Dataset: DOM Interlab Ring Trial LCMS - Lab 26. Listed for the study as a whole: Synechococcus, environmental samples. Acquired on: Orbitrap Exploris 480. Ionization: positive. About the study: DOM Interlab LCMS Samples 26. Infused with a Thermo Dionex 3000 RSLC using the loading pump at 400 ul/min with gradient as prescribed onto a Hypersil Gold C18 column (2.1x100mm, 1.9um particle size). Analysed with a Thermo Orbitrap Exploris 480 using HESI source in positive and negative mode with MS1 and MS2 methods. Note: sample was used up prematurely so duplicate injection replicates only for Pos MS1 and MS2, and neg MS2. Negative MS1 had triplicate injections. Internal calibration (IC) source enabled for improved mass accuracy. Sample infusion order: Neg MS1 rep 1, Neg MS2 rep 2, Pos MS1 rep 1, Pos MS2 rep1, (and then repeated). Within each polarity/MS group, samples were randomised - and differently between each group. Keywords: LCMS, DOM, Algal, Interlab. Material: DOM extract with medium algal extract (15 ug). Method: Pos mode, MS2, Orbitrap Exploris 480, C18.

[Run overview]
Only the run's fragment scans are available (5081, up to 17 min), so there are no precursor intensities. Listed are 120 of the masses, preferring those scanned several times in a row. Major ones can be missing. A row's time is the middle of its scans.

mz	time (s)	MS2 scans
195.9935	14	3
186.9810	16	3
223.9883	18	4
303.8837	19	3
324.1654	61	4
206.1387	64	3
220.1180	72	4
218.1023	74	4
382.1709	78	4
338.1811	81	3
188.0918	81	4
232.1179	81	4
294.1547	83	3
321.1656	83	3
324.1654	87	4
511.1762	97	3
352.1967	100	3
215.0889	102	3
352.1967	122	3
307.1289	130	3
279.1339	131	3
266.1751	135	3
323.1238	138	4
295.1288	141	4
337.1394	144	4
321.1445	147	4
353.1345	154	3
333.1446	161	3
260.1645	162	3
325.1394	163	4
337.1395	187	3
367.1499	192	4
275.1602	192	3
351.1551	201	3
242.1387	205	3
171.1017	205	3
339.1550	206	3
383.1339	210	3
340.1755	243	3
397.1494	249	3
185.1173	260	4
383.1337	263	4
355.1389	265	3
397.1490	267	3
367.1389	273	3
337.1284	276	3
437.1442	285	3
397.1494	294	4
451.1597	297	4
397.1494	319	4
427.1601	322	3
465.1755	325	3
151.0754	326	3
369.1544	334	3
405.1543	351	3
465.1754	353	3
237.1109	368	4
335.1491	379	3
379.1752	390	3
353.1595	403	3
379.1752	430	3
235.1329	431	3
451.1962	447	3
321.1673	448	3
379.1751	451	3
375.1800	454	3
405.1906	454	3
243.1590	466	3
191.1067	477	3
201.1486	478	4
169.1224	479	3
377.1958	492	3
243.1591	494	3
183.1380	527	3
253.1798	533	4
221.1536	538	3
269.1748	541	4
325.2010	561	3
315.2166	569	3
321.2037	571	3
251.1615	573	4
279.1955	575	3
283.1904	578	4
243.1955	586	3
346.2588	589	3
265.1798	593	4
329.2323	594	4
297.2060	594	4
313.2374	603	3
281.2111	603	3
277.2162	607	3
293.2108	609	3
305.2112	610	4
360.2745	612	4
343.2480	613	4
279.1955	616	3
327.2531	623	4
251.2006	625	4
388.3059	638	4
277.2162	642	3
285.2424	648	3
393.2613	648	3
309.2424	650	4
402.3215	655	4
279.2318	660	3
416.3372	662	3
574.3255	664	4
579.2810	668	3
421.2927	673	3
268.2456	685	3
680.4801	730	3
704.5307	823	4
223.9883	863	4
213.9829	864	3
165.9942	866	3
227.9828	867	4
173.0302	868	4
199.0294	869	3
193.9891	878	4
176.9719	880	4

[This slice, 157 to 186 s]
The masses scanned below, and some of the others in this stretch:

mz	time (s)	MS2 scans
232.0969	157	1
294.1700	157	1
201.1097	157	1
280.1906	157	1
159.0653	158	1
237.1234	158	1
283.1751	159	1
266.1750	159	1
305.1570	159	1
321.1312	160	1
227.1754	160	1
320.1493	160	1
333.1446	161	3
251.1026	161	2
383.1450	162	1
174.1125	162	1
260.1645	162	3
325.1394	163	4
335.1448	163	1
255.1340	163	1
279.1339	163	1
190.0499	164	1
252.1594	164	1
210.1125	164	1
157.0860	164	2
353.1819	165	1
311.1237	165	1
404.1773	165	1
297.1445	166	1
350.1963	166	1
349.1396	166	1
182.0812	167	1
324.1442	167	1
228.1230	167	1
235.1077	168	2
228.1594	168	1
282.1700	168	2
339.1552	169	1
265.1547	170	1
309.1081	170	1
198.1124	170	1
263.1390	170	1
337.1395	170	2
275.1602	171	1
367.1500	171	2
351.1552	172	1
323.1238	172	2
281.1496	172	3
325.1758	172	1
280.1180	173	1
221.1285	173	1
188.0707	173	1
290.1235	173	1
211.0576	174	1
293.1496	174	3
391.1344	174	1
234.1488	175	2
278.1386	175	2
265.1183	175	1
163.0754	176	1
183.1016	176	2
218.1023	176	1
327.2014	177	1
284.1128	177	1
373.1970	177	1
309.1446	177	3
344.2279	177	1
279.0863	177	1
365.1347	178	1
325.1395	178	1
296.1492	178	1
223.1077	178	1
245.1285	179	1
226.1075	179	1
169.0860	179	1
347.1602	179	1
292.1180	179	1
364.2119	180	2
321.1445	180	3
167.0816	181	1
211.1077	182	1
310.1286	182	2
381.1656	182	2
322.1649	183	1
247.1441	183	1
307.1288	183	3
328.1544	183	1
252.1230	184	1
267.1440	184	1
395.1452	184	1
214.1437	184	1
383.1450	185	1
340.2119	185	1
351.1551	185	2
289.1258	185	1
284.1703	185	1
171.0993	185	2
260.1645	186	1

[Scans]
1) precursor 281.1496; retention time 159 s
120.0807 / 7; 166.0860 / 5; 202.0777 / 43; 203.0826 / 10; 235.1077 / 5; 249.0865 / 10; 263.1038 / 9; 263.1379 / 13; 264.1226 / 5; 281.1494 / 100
Reads as calcium adduct ion (CaC8H25N4O4+).

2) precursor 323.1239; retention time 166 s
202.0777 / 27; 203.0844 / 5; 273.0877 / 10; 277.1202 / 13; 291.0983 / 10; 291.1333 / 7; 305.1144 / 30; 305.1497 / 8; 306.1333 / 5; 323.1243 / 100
Ion formula probably C15H19N2O6+.

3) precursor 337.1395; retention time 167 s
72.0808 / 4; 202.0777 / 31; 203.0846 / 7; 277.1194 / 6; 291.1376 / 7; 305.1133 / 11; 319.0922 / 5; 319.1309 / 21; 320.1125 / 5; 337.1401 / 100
Ion formula probably C16H21N2O6+.

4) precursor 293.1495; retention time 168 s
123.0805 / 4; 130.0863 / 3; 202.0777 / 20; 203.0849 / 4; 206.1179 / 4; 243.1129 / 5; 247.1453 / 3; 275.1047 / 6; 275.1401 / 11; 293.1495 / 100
The ion is C15H21N2O4+. This scan alone may not settle the call.

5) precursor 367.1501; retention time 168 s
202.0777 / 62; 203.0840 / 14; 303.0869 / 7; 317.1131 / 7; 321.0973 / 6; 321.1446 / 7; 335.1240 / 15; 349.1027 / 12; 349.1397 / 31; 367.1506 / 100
Ion formula probably C17H23N2O7+. The call may need more than this one scan.
Assigned peaks:
303.0869: C16H15O6+
317.1131: C16H17N2O5+
321.0973: C16H17O7+ (loss of CH6N2)
321.1446: C16H21N2O5+ (loss of CH2O2)
335.1240: C16H19N2O6+ (loss of CH4O)
349.1397: C17H21N2O6+ (loss of H2O)
367.1506: C17H23N2O7+ (precursor)

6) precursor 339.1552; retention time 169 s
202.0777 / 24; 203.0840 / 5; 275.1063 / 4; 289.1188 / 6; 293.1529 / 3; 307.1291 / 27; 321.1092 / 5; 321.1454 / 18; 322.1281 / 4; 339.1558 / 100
The ion is C16H23N2O6+. Another ion of the same compound would help confirm this.
Assigned peaks:
289.1188: C15H17N2O4+
307.1291: C15H19N2O5+ (loss of CH4O)
321.1454: C16H21N2O5+ (loss of H2O)
322.1281: C16H20NO6+ (loss of NH3)
339.1558: C16H23N2O6+ (precursor)

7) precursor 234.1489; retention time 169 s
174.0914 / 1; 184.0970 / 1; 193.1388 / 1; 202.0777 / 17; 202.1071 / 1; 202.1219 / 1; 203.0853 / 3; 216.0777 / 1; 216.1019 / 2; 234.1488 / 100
Ion formula probably C14H20NO2+. This scan alone may not settle the call.

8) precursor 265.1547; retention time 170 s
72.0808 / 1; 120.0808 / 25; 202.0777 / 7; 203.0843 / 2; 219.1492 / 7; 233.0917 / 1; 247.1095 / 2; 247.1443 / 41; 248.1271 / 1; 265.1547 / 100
The ion is C14H21N2O3+. Likely class: Carboxylic acids and derivatives.
Assigned peaks:
120.0808: C8H10N+
219.1492: C13H19N2O+ (loss of CH2O2)
247.1443: C14H19N2O2+ (loss of H2O)
265.1547: C14H21N2O3+ (precursor)

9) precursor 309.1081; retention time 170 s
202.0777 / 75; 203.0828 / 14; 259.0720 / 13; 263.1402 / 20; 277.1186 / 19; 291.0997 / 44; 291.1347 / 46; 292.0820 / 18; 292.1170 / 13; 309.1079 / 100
Ion formula probably C14H17N2O6+. This scan alone may not settle the call.

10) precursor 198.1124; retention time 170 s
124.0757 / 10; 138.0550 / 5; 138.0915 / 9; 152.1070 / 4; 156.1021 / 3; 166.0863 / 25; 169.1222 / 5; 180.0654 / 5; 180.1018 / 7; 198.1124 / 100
The ion is C10H16NO3+.
Assigned peaks:
124.0757: C7H10NO+ (loss of C3H6O2)
138.0550: C7H8NO2+ (loss of C3H8O)
138.0915: C8H12NO+ (loss of C2H4O2)
152.1070: C9H14NO+ (loss of CH2O2)
156.1021: C8H14NO2+ (loss of C2H2O)
166.0863: C9H12NO2+ (loss of CH4O)
180.1018: C10H14NO2+ (loss of H2O)
198.1124: C10H16NO3+ (precursor)

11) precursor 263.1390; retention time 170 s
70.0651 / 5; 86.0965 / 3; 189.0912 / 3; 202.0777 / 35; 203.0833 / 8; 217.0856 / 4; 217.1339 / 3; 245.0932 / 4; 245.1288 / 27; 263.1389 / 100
Ion formula probably C14H19N2O3+.

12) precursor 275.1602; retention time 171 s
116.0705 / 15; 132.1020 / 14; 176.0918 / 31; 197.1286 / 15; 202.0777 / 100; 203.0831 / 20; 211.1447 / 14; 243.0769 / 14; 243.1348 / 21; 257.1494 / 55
Ion formula probably C12H23N2O5+.
Assigned peaks:
116.0705: C5H10NO2+
132.1020: C6H14NO2+
176.0918: C7H14NO4+ (loss of C5H9NO)
197.1286: C10H17N2O2+ (loss of C2H6O3)
211.1447: C11H19N2O2+ (loss of CH2O2 + H2O)
243.1348: C11H19N2O4+ (loss of CH4O)
257.1494: C12H21N2O4+ (loss of H2O)

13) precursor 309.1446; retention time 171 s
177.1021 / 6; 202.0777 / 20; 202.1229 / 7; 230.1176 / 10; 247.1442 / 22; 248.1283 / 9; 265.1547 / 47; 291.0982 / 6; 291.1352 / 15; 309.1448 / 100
The ion is C15H21N2O5+.
Assigned peaks:
177.1021: C10H13N2O+
202.1229: C13H16NO+
230.1176: C14H16NO2+ (loss of CH5NO3)
247.1442: C14H19N2O2+ (loss of CH2O3)
248.1283: C14H18NO3+ (loss of CH3NO2)
265.1547: C14H21N2O3+ (loss of CO2)
309.1448: C15H21N2O5+ (precursor)

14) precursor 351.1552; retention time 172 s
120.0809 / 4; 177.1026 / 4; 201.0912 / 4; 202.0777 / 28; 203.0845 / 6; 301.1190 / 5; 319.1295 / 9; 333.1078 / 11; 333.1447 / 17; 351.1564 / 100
The ion is C17H23N2O6+.
Assigned peaks:
120.0809: C8H10N+
177.1026: C10H13N2O+
201.0912: C13H13O2+
301.1190: C16H17N2O4+
319.1295: C16H19N2O5+ (loss of CH4O)
333.1447: C17H21N2O5+ (loss of H2O)
351.1564: C17H23N2O6+ (precursor)

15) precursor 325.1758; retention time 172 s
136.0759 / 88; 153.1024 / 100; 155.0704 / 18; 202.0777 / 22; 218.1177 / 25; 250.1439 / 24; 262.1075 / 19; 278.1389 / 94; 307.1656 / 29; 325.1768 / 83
The ion is C16H25N2O5+.
Assigned peaks:
136.0759: C8H10NO+
153.1024: C8H13N2O+
155.0704: C8H11O3+
218.1177: C13H16NO2+
250.1439: C14H20NO3+ (loss of C2H5NO2)
262.1075: C14H16NO4+
278.1389: C15H20NO4+ (loss of CH5NO)
307.1656: C16H23N2O4+ (loss of H2O)
325.1768: C16H25N2O5+ (precursor)

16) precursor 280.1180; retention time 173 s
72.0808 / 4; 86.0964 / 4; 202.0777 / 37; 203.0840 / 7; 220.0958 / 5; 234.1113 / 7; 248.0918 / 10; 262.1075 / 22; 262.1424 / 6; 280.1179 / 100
The ion is C14H18NO5+.

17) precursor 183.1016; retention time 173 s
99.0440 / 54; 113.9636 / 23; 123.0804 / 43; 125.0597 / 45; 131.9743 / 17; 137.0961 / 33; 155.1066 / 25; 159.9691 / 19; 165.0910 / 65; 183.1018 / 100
The ion is C10H15O3+.
Assigned peaks:
99.0440: C5H7O2+ (loss of C5H8O)
123.0804: C8H11O+ (loss of C2H4O2)
125.0597: C7H9O2+ (loss of C3H6O)
137.0961: C9H13O+ (loss of CH2O2)
155.1066: C9H15O2+ (loss of CO)
165.0910: C10H13O2+ (loss of H2O)
183.1018: C10H15O3+ (precursor)

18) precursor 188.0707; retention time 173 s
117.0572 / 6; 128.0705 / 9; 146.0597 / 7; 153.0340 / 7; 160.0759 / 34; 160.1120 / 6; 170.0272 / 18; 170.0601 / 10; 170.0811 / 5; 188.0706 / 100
The ion is C11H10NO2+.
Assigned peaks:
117.0572: C8H7N+•
146.0597: C9H8NO+ (loss of C2H2O)
160.0759: C10H10NO+ (loss of CO)
170.0601: C11H8NO+ (loss of H2O)
188.0706: C11H10NO2+ (precursor)

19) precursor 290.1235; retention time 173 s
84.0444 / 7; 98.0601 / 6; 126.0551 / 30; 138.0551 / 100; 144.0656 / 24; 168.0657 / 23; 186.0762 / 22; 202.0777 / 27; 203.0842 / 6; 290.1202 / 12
The ion is C12H20NO7+. Likely class: Organooxygen compounds.
Candidates for C12H19NO7 [M+H]+, with the chance of each:
C=C(C)C(=O)OC1OC(CO)C(O)C(O)C1NC(C)=O, p=13%
CC(=O)N(C(=O)C1CC1)C1C(O)OC(CO)C(O)C1O (in silico), p=4%
C=C(C)C(=O)OCC1OC(O)C(NC(C)=O)C(O)C1O, p=3%
something else, p=80%
Assigned peaks:
84.0444: C4H6NO+
98.0601: C5H8NO+
126.0551: C6H8NO2+
138.0551: C7H8NO2+
144.0656: C6H10NO3+
168.0657: C8H10NO3+
186.0762: C8H12NO4+
290.1202: C12H20NO7+ (precursor)

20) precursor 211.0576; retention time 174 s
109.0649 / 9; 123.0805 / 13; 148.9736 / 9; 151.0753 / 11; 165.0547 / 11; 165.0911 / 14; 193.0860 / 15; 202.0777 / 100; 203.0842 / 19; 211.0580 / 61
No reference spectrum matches. No formula scored well. By mass alone: 109.0649 C7H9O+.

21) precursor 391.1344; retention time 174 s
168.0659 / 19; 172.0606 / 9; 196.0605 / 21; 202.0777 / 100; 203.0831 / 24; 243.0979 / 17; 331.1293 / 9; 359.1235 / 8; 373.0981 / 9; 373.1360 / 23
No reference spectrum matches. No formula scored well. By mass alone: 172.0606 C7H10NO4+, 168.0659 C8H10NO3+.

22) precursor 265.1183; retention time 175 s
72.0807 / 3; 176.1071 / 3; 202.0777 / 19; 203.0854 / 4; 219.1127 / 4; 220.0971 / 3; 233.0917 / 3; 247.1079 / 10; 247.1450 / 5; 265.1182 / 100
Ion formula probably C13H17N2O4+.
Assigned peaks:
72.0807: C4H10N+
176.1071: C11H14NO+ (loss of C2H3NO3)
219.1127: C12H15N2O2+ (loss of CH2O2)
220.0971: C12H14NO3+ (loss of CH3NO)
233.0917: C12H13N2O3+ (loss of CH4O)
247.1079: C13H15N2O3+ (loss of H2O)
265.1182: C13H17N2O4+ (precursor)

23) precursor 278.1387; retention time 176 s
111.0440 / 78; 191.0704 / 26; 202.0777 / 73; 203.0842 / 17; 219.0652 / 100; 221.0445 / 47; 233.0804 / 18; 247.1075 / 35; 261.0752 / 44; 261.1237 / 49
Ion C15H20NO4+, likely [M+H]+ of C15H19NO4; structure open. Much of the strong signal is not assigned to this ion.

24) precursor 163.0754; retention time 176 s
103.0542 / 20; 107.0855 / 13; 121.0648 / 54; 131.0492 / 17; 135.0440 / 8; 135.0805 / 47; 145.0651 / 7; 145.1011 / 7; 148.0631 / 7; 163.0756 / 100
The ion is C10H11O2+.
Assigned peaks:
103.0542: C8H7+ (loss of C2H4O2)
107.0855: C8H11+ (loss of C2O2)
121.0648: C8H9O+ (loss of C2H2O)
131.0492: C9H7O+ (loss of CH4O)
135.0440: C8H7O2+ (loss of C2H4)
135.0805: C9H11O+ (loss of CO)
145.0651: C10H9O+ (loss of H2O)
163.0756: C10H11O2+ (precursor)

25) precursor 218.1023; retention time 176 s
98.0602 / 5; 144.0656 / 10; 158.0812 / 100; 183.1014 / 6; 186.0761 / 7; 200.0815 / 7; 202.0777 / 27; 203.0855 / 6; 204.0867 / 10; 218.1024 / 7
The ion is C9H16NO5+. Likely class: Carboxylic acids and derivatives.
Assigned peaks:
98.0602: C5H8NO+
144.0656: C6H10NO3+ (loss of C3H6O2)
158.0812: C7H12NO3+ (loss of C2H4O2)
186.0761: C8H12NO4+ (loss of CH4O)
204.0867: C8H14NO5+ (loss of CH2)
218.1024: C9H16NO5+ (precursor)

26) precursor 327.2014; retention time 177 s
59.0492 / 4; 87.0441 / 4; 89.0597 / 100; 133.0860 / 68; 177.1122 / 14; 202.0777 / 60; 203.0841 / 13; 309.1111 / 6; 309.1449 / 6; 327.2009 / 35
heptaethylene glycol, OCCOCCOCCOCCOCCOCCOCCO; C14H30O8, [M+H]+. No standard was run. Likely class: Organooxygen compounds. This scan alone may not settle the call.
Candidates for C14H30O8 [M+H]+, with the chance of each:
heptaethylene glycol, OCCOCCOCCOCCOCCOCCOCCO, p=92%
something else, p=8%
Assigned peaks:
59.0492: C3H7O+
87.0441: C4H7O2+
89.0597: C4H9O2+ from *CCOCCO
133.0860: C6H13O3+ from *CCOCCOCCO
177.1122: C8H17O4+ from *CCOCCOCCOCCO
327.2009: C14H31O8+ (precursor)

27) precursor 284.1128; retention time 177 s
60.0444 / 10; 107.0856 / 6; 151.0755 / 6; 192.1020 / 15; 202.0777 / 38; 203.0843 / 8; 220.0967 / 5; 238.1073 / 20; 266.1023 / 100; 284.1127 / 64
Ion C13H18NO6+, likely [M+H]+ of C13H17NO6; structure open.
Assigned peaks:
60.0444: C2H6NO+
107.0856: C8H11+
151.0755: C9H11O2+
192.1020: C11H14NO2+ (loss of C2H4O4)
220.0967: C12H14NO3+ (loss of CH2O2 + H2O)
238.1073: C12H16NO4+ (loss of CH2O2)
266.1023: C13H16NO5+ (loss of H2O)
284.1127: C13H18NO6+ (precursor)

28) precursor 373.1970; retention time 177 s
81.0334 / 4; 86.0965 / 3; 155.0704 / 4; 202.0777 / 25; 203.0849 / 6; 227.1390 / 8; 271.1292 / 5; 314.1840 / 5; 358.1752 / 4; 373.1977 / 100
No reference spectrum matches. No formula scored well. Neutral losses: C6H10O4 to 227.1390. By mass alone: 155.0704 C8H11O3+, 86.0965 C5H12N+, 81.0334 C5H5O+.

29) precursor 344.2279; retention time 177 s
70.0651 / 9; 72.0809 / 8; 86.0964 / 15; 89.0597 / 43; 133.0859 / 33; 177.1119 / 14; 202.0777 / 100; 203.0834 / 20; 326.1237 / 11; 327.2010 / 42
Appears at about the same time as scan 26, and together they fit one molecule, C14H30O8, as [M+H]+ there and [M+NH4]+ here. That would make the ion C14H34NO8+.
Assigned peaks:
89.0597: C4H9O2+
133.0859: C6H13O3+
177.1119: C8H17O4+
327.2010: C14H31O8+ (loss of NH3)

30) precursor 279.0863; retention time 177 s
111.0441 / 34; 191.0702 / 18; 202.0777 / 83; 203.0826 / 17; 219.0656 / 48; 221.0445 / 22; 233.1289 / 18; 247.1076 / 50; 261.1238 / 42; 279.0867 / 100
Ion formula probably C14H15O6+.

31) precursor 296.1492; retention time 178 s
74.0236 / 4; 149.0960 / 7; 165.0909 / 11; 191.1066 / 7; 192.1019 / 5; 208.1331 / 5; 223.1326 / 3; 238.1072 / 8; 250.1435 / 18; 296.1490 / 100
Ion C15H22NO5+, likely [M+H]+ of C15H21NO5; structure open.
Assigned peaks:
74.0236: C2H4NO2+
149.0960: C10H13O+
165.0909: C10H13O2+
191.1066: C12H15O2+
192.1019: C11H14NO2+
208.1331: C12H18NO2+ (loss of C3H4O3)
223.1326: C13H19O3+ (loss of C2H3NO2)
238.1072: C12H16NO4+ (loss of C3H6O)
250.1435: C14H20NO3+ (loss of CH2O2)
296.1490: C15H22NO5+ (precursor)

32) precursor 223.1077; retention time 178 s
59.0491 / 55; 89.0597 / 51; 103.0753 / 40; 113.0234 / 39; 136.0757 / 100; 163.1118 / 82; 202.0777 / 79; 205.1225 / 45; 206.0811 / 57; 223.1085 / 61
Ion formula probably C11H15N2O3+. Another ion of the same compound would help confirm this.
Assigned peaks:
59.0491: C3H7O+
103.0753: C5H11O2+
113.0234: C5H5O3+
136.0757: C8H10NO+ (loss of C3H5NO2)
206.0811: C11H12NO3+ (loss of NH3)
223.1085: C11H15N2O3+ (precursor)

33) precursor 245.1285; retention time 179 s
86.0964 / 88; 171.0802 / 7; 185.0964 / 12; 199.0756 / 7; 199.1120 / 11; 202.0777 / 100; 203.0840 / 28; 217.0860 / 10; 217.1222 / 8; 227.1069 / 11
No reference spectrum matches. No formula scored well. By mass alone: 86.0964 C5H12N+.

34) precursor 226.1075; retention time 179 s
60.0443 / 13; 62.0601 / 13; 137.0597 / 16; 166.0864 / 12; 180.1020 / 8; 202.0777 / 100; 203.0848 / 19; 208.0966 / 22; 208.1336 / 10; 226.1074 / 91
Ion C11H16NO4+, likely [M+H]+ of C11H15NO4; structure open.

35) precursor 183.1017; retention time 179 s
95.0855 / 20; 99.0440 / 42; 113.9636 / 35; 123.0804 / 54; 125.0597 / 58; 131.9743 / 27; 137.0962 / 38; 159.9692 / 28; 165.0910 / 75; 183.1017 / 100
Ion C10H15O3+, likely [M+H]+ of C10H14O3; structure open.
Assigned peaks:
95.0855: C7H11+ (loss of C3H4O3)
99.0440: C5H7O2+ (loss of C5H8O)
123.0804: C8H11O+ (loss of C2H4O2)
125.0597: C7H9O2+ (loss of C3H6O)
137.0962: C9H13O+ (loss of CH2O2)
165.0910: C10H13O2+ (loss of H2O)
183.1017: C10H15O3+ (precursor)

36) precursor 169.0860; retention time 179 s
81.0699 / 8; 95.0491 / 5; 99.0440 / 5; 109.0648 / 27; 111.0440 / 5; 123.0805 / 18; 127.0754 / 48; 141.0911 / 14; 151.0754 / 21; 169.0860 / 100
The ion is C9H13O3+.
Assigned peaks:
81.0699: C6H9+ (loss of C3H4O3)
95.0491: C6H7O+ (loss of C3H6O2)
99.0440: C5H7O2+ (loss of C4H6O)
109.0648: C7H9O+ (loss of C2H4O2)
111.0440: C6H7O2+ (loss of C3H6O)
123.0805: C8H11O+ (loss of CH2O2)
127.0754: C7H11O2+ (loss of C2H2O)
141.0911: C8H13O2+ (loss of CO)
151.0754: C9H11O2+ (loss of H2O)
169.0860: C9H13O3+ (precursor)

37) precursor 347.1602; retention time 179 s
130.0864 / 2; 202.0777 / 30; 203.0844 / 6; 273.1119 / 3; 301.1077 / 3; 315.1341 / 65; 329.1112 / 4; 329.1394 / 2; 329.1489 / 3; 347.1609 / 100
The ion is C18H23N2O5+. This scan alone may not settle the call.
Assigned peaks:
301.1077: C17H17O5+ (loss of CH6N2)
315.1341: C17H19N2O4+ (loss of CH4O)
347.1609: C18H23N2O5+ (precursor)

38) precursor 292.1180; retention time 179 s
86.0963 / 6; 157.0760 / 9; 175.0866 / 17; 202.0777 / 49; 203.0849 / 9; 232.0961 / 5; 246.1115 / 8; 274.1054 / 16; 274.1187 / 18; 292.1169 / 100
The ion is C15H18NO5+. This scan alone may not settle the call.

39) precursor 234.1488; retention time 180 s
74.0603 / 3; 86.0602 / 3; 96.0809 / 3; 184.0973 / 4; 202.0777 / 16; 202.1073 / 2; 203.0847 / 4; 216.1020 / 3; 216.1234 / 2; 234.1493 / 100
Ion formula probably C14H20NO2+. Possibly formed in the source.

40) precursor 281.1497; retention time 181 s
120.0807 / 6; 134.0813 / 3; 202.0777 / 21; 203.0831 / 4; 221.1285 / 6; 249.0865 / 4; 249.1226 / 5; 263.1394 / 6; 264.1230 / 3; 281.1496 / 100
Reads as calcium adduct ion (CaC8H25N4O4+).

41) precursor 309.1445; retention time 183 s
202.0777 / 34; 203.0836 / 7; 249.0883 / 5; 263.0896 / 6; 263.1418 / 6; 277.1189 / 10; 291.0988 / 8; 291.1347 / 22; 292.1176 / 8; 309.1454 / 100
The ion is C15H21N2O5+. This scan alone may not settle the call.
Assigned peaks:
277.1189: C14H17N2O4+ (loss of CH4O)
291.1347: C15H19N2O4+ (loss of H2O)
292.1176: C15H18NO5+ (loss of NH3)
309.1454: C15H21N2O5+ (precursor)

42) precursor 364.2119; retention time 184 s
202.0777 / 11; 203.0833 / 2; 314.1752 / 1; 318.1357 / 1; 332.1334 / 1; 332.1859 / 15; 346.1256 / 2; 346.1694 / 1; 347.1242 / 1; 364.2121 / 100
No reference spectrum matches. Ranked ion formulas (unconfirmed): C20H30NO5+ 0.57. Top candidate: [M+H]+ of C20H29NO5. Assuming C20H30NO5+: fragments: 332.1859 C19H26NO4+, 314.1752 C19H24NO3+. Neutral losses: CH4O to 332.1859.

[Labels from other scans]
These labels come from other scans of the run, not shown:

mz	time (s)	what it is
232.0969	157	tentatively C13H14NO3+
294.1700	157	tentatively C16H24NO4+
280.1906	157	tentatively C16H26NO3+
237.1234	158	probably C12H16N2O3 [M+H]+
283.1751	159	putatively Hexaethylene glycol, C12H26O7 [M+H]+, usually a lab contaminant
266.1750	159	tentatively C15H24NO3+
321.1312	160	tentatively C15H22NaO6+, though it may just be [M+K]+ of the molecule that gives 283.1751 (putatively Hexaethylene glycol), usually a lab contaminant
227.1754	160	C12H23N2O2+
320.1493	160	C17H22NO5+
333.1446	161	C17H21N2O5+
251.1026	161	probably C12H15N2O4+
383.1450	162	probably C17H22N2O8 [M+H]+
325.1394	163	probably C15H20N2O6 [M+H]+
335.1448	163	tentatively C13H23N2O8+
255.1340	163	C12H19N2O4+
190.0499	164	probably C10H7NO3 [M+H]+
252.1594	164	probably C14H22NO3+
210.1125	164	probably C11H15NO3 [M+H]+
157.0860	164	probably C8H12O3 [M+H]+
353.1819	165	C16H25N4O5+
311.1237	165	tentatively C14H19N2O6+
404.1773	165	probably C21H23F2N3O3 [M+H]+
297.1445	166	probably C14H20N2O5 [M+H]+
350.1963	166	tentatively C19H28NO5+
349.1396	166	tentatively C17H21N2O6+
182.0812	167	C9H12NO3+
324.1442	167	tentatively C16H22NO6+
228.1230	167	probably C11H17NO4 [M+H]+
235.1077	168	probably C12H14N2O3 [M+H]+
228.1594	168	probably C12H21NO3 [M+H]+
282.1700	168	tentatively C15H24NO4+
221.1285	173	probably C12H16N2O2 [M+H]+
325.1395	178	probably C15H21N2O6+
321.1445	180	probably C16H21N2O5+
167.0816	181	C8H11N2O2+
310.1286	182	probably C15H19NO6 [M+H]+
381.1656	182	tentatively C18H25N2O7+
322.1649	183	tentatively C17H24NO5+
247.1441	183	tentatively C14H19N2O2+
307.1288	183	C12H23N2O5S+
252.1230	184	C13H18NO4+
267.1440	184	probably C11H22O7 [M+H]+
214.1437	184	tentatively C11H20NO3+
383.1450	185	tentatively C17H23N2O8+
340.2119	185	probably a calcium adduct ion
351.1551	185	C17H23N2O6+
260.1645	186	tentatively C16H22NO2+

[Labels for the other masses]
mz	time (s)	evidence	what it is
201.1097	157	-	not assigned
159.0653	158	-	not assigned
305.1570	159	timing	probably [M+Na]+ of the molecule that gives 283.1751 (putatively Hexaethylene glycol), usually a lab contaminant
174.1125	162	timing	probably [M+NH4]+ of the molecule that gives 157.0860 (C8H12O3)
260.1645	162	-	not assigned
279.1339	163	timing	probably [M+H-H2O]+ of the molecule that gives 297.1445 (C14H20N2O5)
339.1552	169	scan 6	probably C16H23N2O6+
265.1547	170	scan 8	C14H21N2O3+
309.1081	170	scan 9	tentatively C14H17N2O6+
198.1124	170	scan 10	C10H16NO3+
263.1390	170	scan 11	tentatively C14H19N2O3+
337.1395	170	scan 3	tentatively C16H21N2O6+
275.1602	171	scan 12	tentatively C12H23N2O5+
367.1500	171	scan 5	tentatively C17H23N2O7+
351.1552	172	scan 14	C17H23N2O6+
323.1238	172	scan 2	tentatively C15H19N2O6+
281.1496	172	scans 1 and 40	probably a calcium adduct ion
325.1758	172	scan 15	C16H25N2O5+
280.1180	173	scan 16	probably C14H18NO5+
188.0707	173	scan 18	C11H10NO2+
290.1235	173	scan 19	C12H20NO7+
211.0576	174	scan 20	not assigned
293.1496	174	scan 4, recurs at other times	probably C15H21N2O4+ (perhaps background, or a peak's tail)
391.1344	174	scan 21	not assigned
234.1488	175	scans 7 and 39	tentatively C14H20NO2+
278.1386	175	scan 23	probably C15H19NO4 [M+H]+ (the spectrum may be mixed)
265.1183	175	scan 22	tentatively C13H17N2O4+
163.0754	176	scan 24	C10H11O2+
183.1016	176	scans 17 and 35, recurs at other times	probably C10H14O3 [M+H]+ (perhaps background, or a peak's tail)
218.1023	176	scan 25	C9H16NO5+
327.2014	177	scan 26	likely heptaethylene glycol, C14H30O8 [M+H]+, usually a lab contaminant
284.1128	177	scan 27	probably C13H17NO6 [M+H]+
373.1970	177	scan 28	not assigned
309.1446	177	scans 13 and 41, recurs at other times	C15H21N2O5+ (perhaps background, or a peak's tail)
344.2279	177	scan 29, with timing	probably [M+NH4]+ of the molecule that gives 327.2014 (likely heptaethylene glycol), usually a lab contaminant
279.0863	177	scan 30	tentatively C14H15O6+
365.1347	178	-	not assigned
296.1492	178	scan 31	probably C15H21NO5 [M+H]+
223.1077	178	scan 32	tentatively C11H15N2O3+
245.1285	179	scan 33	not assigned
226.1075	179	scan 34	probably C11H15NO4 [M+H]+
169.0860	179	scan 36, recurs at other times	C9H13O3+ (perhaps background, or a peak's tail)
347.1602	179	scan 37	probably C18H23N2O5+
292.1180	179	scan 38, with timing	probably [M+H-H2O]+ of the molecule that gives 310.1286 (C15H19NO6)
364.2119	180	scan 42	not assigned
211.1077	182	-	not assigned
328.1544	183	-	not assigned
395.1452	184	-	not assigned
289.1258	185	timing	probably [M+Na]+ of the molecule that gives 267.1440 (C11H22O7)
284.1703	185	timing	probably [M+NH4]+ of the molecule that gives 267.1440 (C11H22O7)
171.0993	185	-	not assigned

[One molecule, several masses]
- At 159 s, 2 masses probably come from one molecule, putatively Hexaethylene glycol (C12H26O7), usually a lab contaminant: 283.1751 [M+H]+ and 305.1570 [M+Na]+.
- At 164 s, 2 masses probably come from one molecule, C8H12O3: 157.0860 [M+H]+ and 174.1125 [M+NH4]+.
- At 166 s, 2 masses probably come from one molecule, C14H20N2O5: 297.1445 [M+H]+ and 279.1339 [M+H-H2O]+.
- At 177 s, 2 masses probably come from one molecule, likely heptaethylene glycol (C14H30O8), usually a lab contaminant: 327.2014 [M+H]+ and 344.2279 [M+NH4]+.
- At 182 s, 2 masses probably come from one molecule, C15H19NO6: 310.1286 [M+H]+ and 292.1180 [M+H-H2O]+.
- At 184 s, 3 masses probably come from one molecule, C11H22O7: 267.1440 [M+H]+, 289.1258 [M+Na]+ and 284.1703 [M+NH4]+.